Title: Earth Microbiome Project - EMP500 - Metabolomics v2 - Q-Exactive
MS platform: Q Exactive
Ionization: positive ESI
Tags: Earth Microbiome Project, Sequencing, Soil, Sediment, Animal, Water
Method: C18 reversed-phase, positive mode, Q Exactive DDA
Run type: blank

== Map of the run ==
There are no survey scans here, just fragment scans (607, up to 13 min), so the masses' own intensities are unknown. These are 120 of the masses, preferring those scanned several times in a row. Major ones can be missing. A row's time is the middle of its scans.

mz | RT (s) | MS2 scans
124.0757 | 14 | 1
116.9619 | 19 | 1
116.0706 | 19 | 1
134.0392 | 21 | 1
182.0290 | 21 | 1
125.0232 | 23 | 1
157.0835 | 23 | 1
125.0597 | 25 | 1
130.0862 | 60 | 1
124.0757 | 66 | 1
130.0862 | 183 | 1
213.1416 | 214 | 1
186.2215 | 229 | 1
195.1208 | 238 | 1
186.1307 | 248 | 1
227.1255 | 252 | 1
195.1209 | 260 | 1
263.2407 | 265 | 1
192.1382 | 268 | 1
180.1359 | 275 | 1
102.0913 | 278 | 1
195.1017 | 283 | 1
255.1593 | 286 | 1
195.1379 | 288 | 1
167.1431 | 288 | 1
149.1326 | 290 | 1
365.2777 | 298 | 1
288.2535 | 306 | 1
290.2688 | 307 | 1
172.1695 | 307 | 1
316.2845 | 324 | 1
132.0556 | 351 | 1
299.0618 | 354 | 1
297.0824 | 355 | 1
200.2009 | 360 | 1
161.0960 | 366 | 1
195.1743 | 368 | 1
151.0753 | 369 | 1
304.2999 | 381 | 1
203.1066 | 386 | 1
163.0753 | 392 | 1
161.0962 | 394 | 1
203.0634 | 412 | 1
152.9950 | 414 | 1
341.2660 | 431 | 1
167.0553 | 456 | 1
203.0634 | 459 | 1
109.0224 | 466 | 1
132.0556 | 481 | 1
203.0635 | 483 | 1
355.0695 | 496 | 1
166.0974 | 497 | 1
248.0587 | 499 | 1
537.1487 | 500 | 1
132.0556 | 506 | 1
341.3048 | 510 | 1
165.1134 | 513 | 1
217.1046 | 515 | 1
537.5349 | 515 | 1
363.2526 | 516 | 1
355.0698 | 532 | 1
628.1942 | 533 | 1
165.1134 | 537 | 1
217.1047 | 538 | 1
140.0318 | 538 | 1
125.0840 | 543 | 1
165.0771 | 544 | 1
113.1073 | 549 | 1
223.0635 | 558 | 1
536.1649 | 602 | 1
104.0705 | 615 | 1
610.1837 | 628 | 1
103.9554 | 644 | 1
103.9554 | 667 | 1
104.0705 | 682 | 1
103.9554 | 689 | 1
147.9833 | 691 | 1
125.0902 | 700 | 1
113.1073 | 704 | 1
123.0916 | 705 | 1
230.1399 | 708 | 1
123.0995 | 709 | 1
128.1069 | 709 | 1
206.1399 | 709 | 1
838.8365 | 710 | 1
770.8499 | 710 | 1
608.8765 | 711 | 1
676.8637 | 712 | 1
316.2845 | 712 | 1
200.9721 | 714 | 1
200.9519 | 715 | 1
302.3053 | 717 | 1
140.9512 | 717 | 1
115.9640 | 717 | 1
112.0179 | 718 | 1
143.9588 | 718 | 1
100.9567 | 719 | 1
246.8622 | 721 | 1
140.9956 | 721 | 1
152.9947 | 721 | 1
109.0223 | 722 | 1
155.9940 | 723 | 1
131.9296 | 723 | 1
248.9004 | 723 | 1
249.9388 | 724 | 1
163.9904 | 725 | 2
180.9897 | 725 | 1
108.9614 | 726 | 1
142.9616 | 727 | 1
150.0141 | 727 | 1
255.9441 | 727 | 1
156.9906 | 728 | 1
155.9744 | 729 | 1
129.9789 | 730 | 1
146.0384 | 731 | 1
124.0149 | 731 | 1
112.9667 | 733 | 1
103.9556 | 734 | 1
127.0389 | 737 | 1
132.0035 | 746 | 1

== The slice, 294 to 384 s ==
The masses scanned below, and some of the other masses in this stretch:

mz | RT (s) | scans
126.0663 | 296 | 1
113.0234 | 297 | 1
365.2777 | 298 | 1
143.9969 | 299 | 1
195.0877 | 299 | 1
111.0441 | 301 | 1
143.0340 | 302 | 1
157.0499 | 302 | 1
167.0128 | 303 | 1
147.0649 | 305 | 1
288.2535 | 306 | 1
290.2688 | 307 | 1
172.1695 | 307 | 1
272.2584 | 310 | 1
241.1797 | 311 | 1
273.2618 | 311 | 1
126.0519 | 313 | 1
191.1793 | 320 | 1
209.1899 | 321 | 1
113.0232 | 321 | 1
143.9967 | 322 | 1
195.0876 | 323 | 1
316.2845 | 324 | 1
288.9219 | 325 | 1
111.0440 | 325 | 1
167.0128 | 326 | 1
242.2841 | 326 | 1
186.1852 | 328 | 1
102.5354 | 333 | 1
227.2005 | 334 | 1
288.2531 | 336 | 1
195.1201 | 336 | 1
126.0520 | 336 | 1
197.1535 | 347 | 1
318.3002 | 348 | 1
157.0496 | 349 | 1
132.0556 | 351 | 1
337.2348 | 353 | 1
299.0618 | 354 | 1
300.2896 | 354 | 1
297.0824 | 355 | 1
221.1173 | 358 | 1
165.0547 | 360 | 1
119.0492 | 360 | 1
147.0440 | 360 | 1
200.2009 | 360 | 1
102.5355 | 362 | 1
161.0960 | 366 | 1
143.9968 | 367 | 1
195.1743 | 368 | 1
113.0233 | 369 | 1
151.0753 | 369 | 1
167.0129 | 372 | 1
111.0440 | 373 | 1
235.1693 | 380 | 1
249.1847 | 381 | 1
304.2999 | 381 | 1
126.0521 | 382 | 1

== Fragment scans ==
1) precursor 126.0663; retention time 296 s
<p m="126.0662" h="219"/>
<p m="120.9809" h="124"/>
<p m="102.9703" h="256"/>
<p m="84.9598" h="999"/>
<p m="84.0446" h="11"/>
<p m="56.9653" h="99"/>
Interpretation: Best ion formula, uncertain: C5H8N3O+. The call may need more than this one scan. Some main peaks are unassigned, so the spectrum may be mixed.

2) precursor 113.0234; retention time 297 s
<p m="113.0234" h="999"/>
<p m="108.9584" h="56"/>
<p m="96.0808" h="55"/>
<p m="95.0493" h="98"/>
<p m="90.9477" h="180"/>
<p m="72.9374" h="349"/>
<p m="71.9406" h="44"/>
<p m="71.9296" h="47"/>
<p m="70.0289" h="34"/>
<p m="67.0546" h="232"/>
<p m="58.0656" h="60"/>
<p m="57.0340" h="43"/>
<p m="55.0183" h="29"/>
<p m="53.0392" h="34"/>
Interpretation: Best ion formula, uncertain: C5H5O3+.

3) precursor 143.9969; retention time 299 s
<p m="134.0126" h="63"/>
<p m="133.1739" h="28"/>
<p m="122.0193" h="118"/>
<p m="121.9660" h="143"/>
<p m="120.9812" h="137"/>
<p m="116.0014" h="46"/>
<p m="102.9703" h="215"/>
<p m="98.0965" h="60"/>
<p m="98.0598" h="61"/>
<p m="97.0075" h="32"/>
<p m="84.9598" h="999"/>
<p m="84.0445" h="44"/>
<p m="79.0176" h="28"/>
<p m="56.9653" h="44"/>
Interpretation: Likely inorganic or metal-containing ion.

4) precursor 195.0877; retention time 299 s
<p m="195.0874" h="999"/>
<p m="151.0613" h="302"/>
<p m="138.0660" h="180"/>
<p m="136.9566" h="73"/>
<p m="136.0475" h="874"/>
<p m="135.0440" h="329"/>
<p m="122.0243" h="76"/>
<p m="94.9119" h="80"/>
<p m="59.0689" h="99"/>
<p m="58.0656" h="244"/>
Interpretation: Best ion formula, uncertain: C8H11N4O2+.

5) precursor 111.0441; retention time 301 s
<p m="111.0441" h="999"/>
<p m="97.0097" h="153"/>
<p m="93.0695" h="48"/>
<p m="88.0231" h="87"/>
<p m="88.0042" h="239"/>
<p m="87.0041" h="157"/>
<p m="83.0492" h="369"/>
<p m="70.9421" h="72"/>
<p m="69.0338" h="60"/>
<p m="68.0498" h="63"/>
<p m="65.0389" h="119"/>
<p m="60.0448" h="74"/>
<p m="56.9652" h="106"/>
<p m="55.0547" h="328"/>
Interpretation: Composition C6H7O2+; not identified further. Possibly formed in the source.

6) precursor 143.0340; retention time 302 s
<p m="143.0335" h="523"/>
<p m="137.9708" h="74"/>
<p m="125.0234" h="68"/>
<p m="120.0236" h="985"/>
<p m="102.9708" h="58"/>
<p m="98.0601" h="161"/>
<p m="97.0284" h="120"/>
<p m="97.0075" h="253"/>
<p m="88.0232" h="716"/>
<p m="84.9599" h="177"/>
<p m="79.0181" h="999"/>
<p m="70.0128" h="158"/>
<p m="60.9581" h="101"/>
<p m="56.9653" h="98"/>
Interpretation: Best ion formula, uncertain: C6H7O4+. Possibly formed in the source. Some main peaks are unassigned, so the spectrum may be mixed.

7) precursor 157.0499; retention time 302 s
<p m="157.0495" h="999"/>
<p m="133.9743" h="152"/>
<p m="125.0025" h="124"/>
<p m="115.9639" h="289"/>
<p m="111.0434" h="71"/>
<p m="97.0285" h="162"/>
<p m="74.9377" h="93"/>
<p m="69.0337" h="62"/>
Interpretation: Best ion formula, uncertain: C7H9O4+.

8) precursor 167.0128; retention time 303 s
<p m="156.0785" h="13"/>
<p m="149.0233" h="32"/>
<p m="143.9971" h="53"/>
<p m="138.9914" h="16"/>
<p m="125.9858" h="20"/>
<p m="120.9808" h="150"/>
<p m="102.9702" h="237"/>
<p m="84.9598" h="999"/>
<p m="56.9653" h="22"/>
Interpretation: Likely inorganic or metal-containing ion.

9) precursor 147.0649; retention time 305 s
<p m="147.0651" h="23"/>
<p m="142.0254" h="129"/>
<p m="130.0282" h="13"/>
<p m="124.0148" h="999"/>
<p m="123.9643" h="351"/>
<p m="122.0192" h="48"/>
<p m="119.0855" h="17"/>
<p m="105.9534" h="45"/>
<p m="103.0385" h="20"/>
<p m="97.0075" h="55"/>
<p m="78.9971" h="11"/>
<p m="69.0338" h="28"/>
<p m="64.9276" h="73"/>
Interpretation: Composition C6H11O4+; not identified further. Some main peaks are unassigned, so the spectrum may be mixed.

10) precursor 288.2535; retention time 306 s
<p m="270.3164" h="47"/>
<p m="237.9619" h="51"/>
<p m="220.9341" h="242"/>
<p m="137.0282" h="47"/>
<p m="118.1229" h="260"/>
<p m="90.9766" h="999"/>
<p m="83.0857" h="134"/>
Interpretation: Composition C16H34NO3+; not identified further. A better scan would help confirm this. Some main peaks are unassigned, so the spectrum may be mixed.

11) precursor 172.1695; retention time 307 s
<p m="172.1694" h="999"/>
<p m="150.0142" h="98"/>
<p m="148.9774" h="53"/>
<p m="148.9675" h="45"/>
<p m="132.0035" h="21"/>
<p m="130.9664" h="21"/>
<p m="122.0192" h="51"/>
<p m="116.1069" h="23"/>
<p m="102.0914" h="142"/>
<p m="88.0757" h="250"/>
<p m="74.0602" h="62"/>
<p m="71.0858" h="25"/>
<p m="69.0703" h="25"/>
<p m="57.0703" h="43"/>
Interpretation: Likely formula C10H21NO ([M+H]+, ion C10H22NO+). A better scan would help confirm this.
Chance of each structure for C10H21NO [M+H]+:
  Decanamide, CCCCCCCCCC(N)=O: 0.43
  not listed: 0.57
Peak formulas, by exact mass:
  57.0703 = C4H9+
  69.0703 = C5H9+
  71.0858 = C5H11+
  74.0602 = C3H8NO+ loss of C7H14
  88.0757 = C4H10NO+ loss of C6H12
  102.0914 = C5H12NO+ loss of C5H10
  116.1069 = C6H14NO+ loss of C4H8
  172.1694 = precursor

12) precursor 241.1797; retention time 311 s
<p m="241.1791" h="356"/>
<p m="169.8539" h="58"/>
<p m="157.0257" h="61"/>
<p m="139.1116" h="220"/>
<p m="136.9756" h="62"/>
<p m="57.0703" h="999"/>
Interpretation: Likely formula C14H24O3 ([M+H]+, ion C14H25O3+).
Chance of each structure for C14H24O3 [M+H]+:
  2-(2-oxocyclohexyl)propan-2-yl 2-methylbutanoate, CCC(C)C(=O)OC(C)(C)C1CCCCC1=O: 0.28
  not listed: 0.72
Peak formulas, by exact mass:
  57.0703 = C4H9+
  139.1116 = C9H15O+
  241.1791 = precursor

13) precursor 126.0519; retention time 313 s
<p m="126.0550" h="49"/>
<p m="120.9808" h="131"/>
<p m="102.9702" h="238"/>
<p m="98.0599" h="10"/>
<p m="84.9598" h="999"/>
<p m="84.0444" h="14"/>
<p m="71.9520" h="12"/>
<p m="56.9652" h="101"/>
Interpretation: Likely inorganic or metal-containing ion.

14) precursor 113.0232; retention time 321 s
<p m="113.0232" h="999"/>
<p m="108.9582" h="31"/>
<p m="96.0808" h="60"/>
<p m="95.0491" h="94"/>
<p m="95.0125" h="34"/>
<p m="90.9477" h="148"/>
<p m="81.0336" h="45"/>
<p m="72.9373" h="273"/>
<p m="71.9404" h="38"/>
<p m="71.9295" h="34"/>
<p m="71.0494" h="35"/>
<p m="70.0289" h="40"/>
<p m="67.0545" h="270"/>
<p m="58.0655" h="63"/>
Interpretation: Best ion formula, uncertain: C5H5O3+.

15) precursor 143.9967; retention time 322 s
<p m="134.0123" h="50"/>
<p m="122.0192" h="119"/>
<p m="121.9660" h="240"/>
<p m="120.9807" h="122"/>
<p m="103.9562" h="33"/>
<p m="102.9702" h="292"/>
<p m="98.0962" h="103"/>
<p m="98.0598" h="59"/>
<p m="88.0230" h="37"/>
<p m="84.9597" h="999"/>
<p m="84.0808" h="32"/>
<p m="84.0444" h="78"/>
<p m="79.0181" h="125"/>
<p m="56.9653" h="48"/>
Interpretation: Likely inorganic or metal-containing ion.

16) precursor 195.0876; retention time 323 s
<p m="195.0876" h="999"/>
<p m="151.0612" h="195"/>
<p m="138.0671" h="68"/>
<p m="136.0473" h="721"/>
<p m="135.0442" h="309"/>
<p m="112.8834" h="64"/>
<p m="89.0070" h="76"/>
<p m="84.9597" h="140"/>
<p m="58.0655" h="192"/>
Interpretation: Best ion formula, uncertain: C8H11N4O2+.

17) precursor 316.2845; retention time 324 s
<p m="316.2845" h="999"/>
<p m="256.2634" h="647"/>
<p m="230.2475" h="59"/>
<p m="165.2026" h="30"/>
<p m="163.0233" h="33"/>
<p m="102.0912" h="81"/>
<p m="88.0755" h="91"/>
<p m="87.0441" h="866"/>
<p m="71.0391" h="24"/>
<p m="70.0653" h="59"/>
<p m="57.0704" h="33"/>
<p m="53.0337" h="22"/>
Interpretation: Tentatively 2-[dodecyl(2-hydroxyethyl)amino]ethyl acetate, CCCCCCCCCCCCN(CCO)CCOC(C)=O or a related isomer (C18H37NO3, [M+H]+).
Chance of each structure for C18H37NO3 [M+H]+:
  2-[dodecyl(2-hydroxyethyl)amino]ethyl acetate, CCCCCCCCCCCCN(CCO)CCOC(C)=O: 0.35
  not listed: 0.65
Peak formulas, by exact mass:
  70.0653 = C4H8N+
  87.0441 = C4H7O2+
  88.0755 = C4H10NO+
  102.0912 = C5H12NO+
  230.2475 = C14H32NO+ loss of C4H6O2
  256.2634 = C16H34NO+ loss of C2H4O2
  316.2845 = precursor

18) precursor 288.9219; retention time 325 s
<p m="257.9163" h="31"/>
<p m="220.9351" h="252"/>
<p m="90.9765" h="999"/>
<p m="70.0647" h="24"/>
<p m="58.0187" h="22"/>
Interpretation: Likely inorganic or metal-containing ion.

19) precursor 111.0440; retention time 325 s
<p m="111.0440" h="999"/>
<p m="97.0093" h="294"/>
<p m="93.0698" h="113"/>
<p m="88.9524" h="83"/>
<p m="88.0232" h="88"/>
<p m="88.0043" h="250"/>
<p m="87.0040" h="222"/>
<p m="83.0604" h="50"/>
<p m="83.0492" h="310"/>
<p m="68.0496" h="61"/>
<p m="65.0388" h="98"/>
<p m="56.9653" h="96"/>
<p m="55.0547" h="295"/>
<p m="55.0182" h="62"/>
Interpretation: Composition C6H7O2+; not identified further.

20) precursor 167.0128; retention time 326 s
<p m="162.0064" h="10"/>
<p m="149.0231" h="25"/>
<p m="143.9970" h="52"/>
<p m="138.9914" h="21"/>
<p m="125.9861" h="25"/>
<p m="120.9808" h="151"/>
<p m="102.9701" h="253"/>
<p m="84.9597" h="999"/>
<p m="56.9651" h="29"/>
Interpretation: Likely inorganic or metal-containing ion.

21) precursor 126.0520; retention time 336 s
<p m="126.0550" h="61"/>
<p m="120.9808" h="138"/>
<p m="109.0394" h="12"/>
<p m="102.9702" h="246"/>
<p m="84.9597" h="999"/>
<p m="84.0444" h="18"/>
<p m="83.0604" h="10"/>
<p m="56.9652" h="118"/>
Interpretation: Likely inorganic or metal-containing ion.

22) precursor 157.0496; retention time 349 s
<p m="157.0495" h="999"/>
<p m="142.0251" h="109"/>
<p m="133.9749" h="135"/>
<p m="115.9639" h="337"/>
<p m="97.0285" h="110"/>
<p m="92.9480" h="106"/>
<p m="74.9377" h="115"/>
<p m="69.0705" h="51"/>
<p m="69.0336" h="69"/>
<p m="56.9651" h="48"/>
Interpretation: Likely formula C7H8O4 ([M+H]+, ion C7H9O4+).

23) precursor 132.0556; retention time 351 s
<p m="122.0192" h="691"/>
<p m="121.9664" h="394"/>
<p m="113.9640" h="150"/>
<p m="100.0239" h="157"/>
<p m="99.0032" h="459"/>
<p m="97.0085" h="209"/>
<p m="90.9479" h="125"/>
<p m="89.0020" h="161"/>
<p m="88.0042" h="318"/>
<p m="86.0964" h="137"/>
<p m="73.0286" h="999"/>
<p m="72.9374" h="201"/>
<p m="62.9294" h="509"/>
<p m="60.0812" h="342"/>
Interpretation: Not annotated.

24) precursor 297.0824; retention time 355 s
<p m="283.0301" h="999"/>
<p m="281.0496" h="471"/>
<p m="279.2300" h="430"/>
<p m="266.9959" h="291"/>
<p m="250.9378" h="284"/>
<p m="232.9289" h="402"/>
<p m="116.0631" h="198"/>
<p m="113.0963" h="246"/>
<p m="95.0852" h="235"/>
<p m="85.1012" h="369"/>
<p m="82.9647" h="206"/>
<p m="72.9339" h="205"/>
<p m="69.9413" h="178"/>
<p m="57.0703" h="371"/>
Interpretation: Small ions: 95.0852 C7H11+, 85.1012 C6H13+, 57.0703 C4H9+.

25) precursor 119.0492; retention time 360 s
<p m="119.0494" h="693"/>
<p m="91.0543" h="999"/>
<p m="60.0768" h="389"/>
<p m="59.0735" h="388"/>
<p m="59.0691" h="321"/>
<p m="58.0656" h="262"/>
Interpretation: Composition C8H7O+; not identified further. Possibly formed in the source.

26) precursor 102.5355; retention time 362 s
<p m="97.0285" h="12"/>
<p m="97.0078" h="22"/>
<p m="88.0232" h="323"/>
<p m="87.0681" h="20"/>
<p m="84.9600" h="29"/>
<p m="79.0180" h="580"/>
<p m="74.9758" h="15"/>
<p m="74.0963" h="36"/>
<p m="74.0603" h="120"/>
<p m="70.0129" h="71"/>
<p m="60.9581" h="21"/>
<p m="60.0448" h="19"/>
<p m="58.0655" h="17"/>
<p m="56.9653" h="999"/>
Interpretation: Unassigned.

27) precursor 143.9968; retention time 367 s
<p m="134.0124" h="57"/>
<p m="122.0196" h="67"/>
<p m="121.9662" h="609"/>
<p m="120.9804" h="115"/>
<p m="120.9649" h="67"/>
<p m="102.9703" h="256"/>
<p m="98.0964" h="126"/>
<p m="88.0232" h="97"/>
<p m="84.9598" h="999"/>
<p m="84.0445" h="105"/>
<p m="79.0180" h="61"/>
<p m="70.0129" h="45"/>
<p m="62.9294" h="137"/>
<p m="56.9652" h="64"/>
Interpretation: Likely inorganic or metal-containing ion.

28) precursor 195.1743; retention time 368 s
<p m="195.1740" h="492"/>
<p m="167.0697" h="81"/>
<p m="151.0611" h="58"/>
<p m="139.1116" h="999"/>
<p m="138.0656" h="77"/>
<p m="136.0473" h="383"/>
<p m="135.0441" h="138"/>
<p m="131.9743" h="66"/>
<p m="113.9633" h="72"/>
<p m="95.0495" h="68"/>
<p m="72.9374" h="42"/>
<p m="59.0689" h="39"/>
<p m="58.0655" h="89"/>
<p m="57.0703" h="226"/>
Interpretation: Likely formula C13H22O ([M+H]+, ion C13H23O+). A better scan would help confirm this.
Peak formulas, by exact mass:
  57.0703 = C4H9+
  95.0495 = C6H7O+
  139.1116 = C9H15O+ loss of C4H8
  195.1740 = precursor

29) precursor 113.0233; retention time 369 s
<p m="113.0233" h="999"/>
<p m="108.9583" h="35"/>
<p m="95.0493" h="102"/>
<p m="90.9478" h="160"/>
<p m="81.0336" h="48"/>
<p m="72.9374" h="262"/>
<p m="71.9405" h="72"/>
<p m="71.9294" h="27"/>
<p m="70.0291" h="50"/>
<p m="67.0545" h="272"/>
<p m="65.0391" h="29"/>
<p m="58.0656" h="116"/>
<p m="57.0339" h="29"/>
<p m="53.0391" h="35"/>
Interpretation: Best ion formula, uncertain: C5H5O3+.

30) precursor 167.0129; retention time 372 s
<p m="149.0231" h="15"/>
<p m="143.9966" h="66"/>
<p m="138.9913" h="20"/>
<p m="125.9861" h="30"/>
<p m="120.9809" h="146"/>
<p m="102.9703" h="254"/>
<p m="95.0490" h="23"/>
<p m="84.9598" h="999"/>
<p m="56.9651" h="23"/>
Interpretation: Likely inorganic or metal-containing ion.

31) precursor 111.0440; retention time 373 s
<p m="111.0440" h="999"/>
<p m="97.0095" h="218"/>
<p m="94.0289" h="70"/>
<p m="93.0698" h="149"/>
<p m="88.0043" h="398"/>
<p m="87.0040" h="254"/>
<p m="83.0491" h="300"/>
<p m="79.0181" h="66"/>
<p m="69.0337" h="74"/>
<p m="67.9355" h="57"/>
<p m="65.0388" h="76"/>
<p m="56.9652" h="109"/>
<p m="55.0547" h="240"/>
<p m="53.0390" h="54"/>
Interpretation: Likely formula C6H6O2 ([M+H]+, ion C6H7O2+).

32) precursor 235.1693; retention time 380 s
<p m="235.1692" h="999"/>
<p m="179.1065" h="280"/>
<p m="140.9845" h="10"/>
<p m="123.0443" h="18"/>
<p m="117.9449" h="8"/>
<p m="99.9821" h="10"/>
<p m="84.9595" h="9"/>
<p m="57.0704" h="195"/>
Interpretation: Likely 3,5-Ditert-butyl-4-hydroxybenzaldehyde, CC(C)(C)c1cc(C=O)cc(C(C)(C)C)c1O (C15H22O2, [M+H]+).
Chance of each structure for C15H22O2 [M+H]+:
  3,5-Ditert-butyl-4-hydroxybenzaldehyde, CC(C)(C)c1cc(C=O)cc(C(C)(C)C)c1O: 0.88
  3,5-Di-tert-butylsalicylaldehyde, CC(C)(C)c1cc(C=O)c(O)c(C(C)(C)C)c1: 0.06
  not listed: 0.06
Peak formulas, by exact mass:
  57.0704 = C4H9+
  123.0443 = C7H7O2+
  179.1065 = C11H15O2+ loss of C4H8
  235.1692 = precursor

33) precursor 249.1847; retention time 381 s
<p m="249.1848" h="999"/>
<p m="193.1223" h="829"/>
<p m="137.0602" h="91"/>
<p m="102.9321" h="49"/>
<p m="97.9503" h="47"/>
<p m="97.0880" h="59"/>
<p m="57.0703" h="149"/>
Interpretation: Likely 3',5'-Bis(tert-butyl)-4'-hydroxyacetophenone, CC(=O)c1cc(C(C)(C)C)c(O)c(C(C)(C)C)c1 (C16H24O2, [M+H]+).
Chance of each structure for C16H24O2 [M+H]+:
  3',5'-Bis(tert-butyl)-4'-hydroxyacetophenone, CC(=O)c1cc(C(C)(C)C)c(O)c(C(C)(C)C)c1: 0.75
  1-(3,5-ditert-butyl-2-hydroxyphenyl)ethanone, CC(=O)c1cc(C(C)(C)C)cc(C(C)(C)C)c1O: 0.03
  7-tert-butyl-2,2,8-trimethyl-3,4-dihydrochromen-6-ol, Cc1c2c(cc(O)c1C(C)(C)C)CCC(C)(C)O2: 0.03
  not listed: 0.19
Peak formulas, by exact mass:
  57.0703 = C4H9+
  137.0602 = C8H9O2+
  193.1223 = C12H17O2+ loss of C4H8
  249.1848 = precursor

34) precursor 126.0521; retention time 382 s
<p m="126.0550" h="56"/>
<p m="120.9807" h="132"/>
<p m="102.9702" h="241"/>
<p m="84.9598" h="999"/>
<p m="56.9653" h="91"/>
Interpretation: Likely inorganic or metal-containing ion.

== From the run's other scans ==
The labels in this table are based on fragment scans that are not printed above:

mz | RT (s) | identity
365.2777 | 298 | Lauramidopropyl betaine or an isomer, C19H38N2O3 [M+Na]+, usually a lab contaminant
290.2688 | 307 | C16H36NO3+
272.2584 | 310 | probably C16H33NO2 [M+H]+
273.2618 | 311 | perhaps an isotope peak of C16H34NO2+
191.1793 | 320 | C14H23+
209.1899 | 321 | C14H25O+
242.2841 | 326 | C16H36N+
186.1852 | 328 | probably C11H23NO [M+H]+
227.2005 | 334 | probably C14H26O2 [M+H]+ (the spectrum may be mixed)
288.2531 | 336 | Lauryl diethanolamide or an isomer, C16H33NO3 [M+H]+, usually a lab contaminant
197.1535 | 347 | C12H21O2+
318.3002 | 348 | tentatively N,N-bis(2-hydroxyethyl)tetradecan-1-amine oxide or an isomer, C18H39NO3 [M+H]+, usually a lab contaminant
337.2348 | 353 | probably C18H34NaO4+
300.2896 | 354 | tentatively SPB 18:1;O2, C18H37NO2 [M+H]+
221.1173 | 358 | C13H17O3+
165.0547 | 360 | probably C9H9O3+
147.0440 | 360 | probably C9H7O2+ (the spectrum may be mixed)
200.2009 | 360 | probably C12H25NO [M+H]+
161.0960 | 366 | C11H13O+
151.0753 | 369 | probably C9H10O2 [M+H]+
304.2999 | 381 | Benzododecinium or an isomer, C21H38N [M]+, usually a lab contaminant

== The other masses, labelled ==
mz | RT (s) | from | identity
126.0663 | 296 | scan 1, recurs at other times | tentatively C5H8N3O+ (the spectrum may be mixed) (perhaps background, or a peak's tail)
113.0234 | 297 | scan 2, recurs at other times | tentatively C5H5O3+ (perhaps background, or a peak's tail)
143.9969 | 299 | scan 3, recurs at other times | probably an inorganic or metal-containing ion (perhaps background, or a peak's tail)
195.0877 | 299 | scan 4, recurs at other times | tentatively C8H11N4O2+ (perhaps background, or a peak's tail)
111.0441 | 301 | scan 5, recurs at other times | probably C6H7O2+ (perhaps background, or a peak's tail)
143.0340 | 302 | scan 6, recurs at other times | tentatively C6H7O4+ (the spectrum may be mixed) (perhaps background, or a peak's tail)
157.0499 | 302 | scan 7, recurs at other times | tentatively C7H9O4+ (perhaps background, or a peak's tail)
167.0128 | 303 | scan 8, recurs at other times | probably an inorganic or metal-containing ion (perhaps background, or a peak's tail)
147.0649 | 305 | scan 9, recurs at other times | probably C6H11O4+ (the spectrum may be mixed) (perhaps background, or a peak's tail)
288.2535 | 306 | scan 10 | probably C16H34NO3+ (the spectrum may be mixed)
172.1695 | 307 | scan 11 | probably C10H21NO [M+H]+
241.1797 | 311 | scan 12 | probably C14H24O3 [M+H]+
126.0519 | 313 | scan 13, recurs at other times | probably an inorganic or metal-containing ion (perhaps background, or a peak's tail)
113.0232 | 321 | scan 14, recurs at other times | tentatively C5H5O3+ (perhaps background, or a peak's tail)
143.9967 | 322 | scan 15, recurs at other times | probably an inorganic or metal-containing ion (perhaps background, or a peak's tail)
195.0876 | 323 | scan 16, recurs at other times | tentatively C8H11N4O2+ (perhaps background, or a peak's tail)
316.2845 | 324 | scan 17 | tentatively 2-[dodecyl(2-hydroxyethyl)amino]ethyl acetate or an isomer, C18H37NO3 [M+H]+, usually a lab contaminant
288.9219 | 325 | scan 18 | probably an inorganic or metal-containing ion
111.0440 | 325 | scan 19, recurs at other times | probably C6H7O2+ (perhaps background, or a peak's tail)
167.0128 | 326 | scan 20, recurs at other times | probably an inorganic or metal-containing ion (perhaps background, or a peak's tail)
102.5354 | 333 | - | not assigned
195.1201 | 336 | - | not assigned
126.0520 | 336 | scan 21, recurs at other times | probably an inorganic or metal-containing ion (perhaps background, or a peak's tail)
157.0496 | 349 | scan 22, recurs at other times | probably C7H8O4 [M+H]+ (perhaps background, or a peak's tail)
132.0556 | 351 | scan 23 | not assigned
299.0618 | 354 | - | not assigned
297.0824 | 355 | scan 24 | not assigned
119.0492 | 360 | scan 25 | probably C8H7O+
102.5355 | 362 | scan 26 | not assigned
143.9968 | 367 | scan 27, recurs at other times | probably an inorganic or metal-containing ion (perhaps background, or a peak's tail)
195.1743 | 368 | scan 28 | probably C13H22O [M+H]+
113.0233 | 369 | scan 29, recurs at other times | tentatively C5H5O3+ (perhaps background, or a peak's tail)
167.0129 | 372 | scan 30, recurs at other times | probably an inorganic or metal-containing ion (perhaps background, or a peak's tail)
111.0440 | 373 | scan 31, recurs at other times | probably C6H6O2 [M+H]+ (perhaps background, or a peak's tail)
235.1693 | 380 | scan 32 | likely 3,5-Ditert-butyl-4-hydroxybenzaldehyde, C15H22O2 [M+H]+, usually a lab contaminant
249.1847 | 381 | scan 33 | likely 3',5'-Bis(tert-butyl)-4'-hydroxyacetophenone, C16H24O2 [M+H]+, usually a lab contaminant
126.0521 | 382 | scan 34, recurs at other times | probably an inorganic or metal-containing ion (perhaps background, or a peak's tail)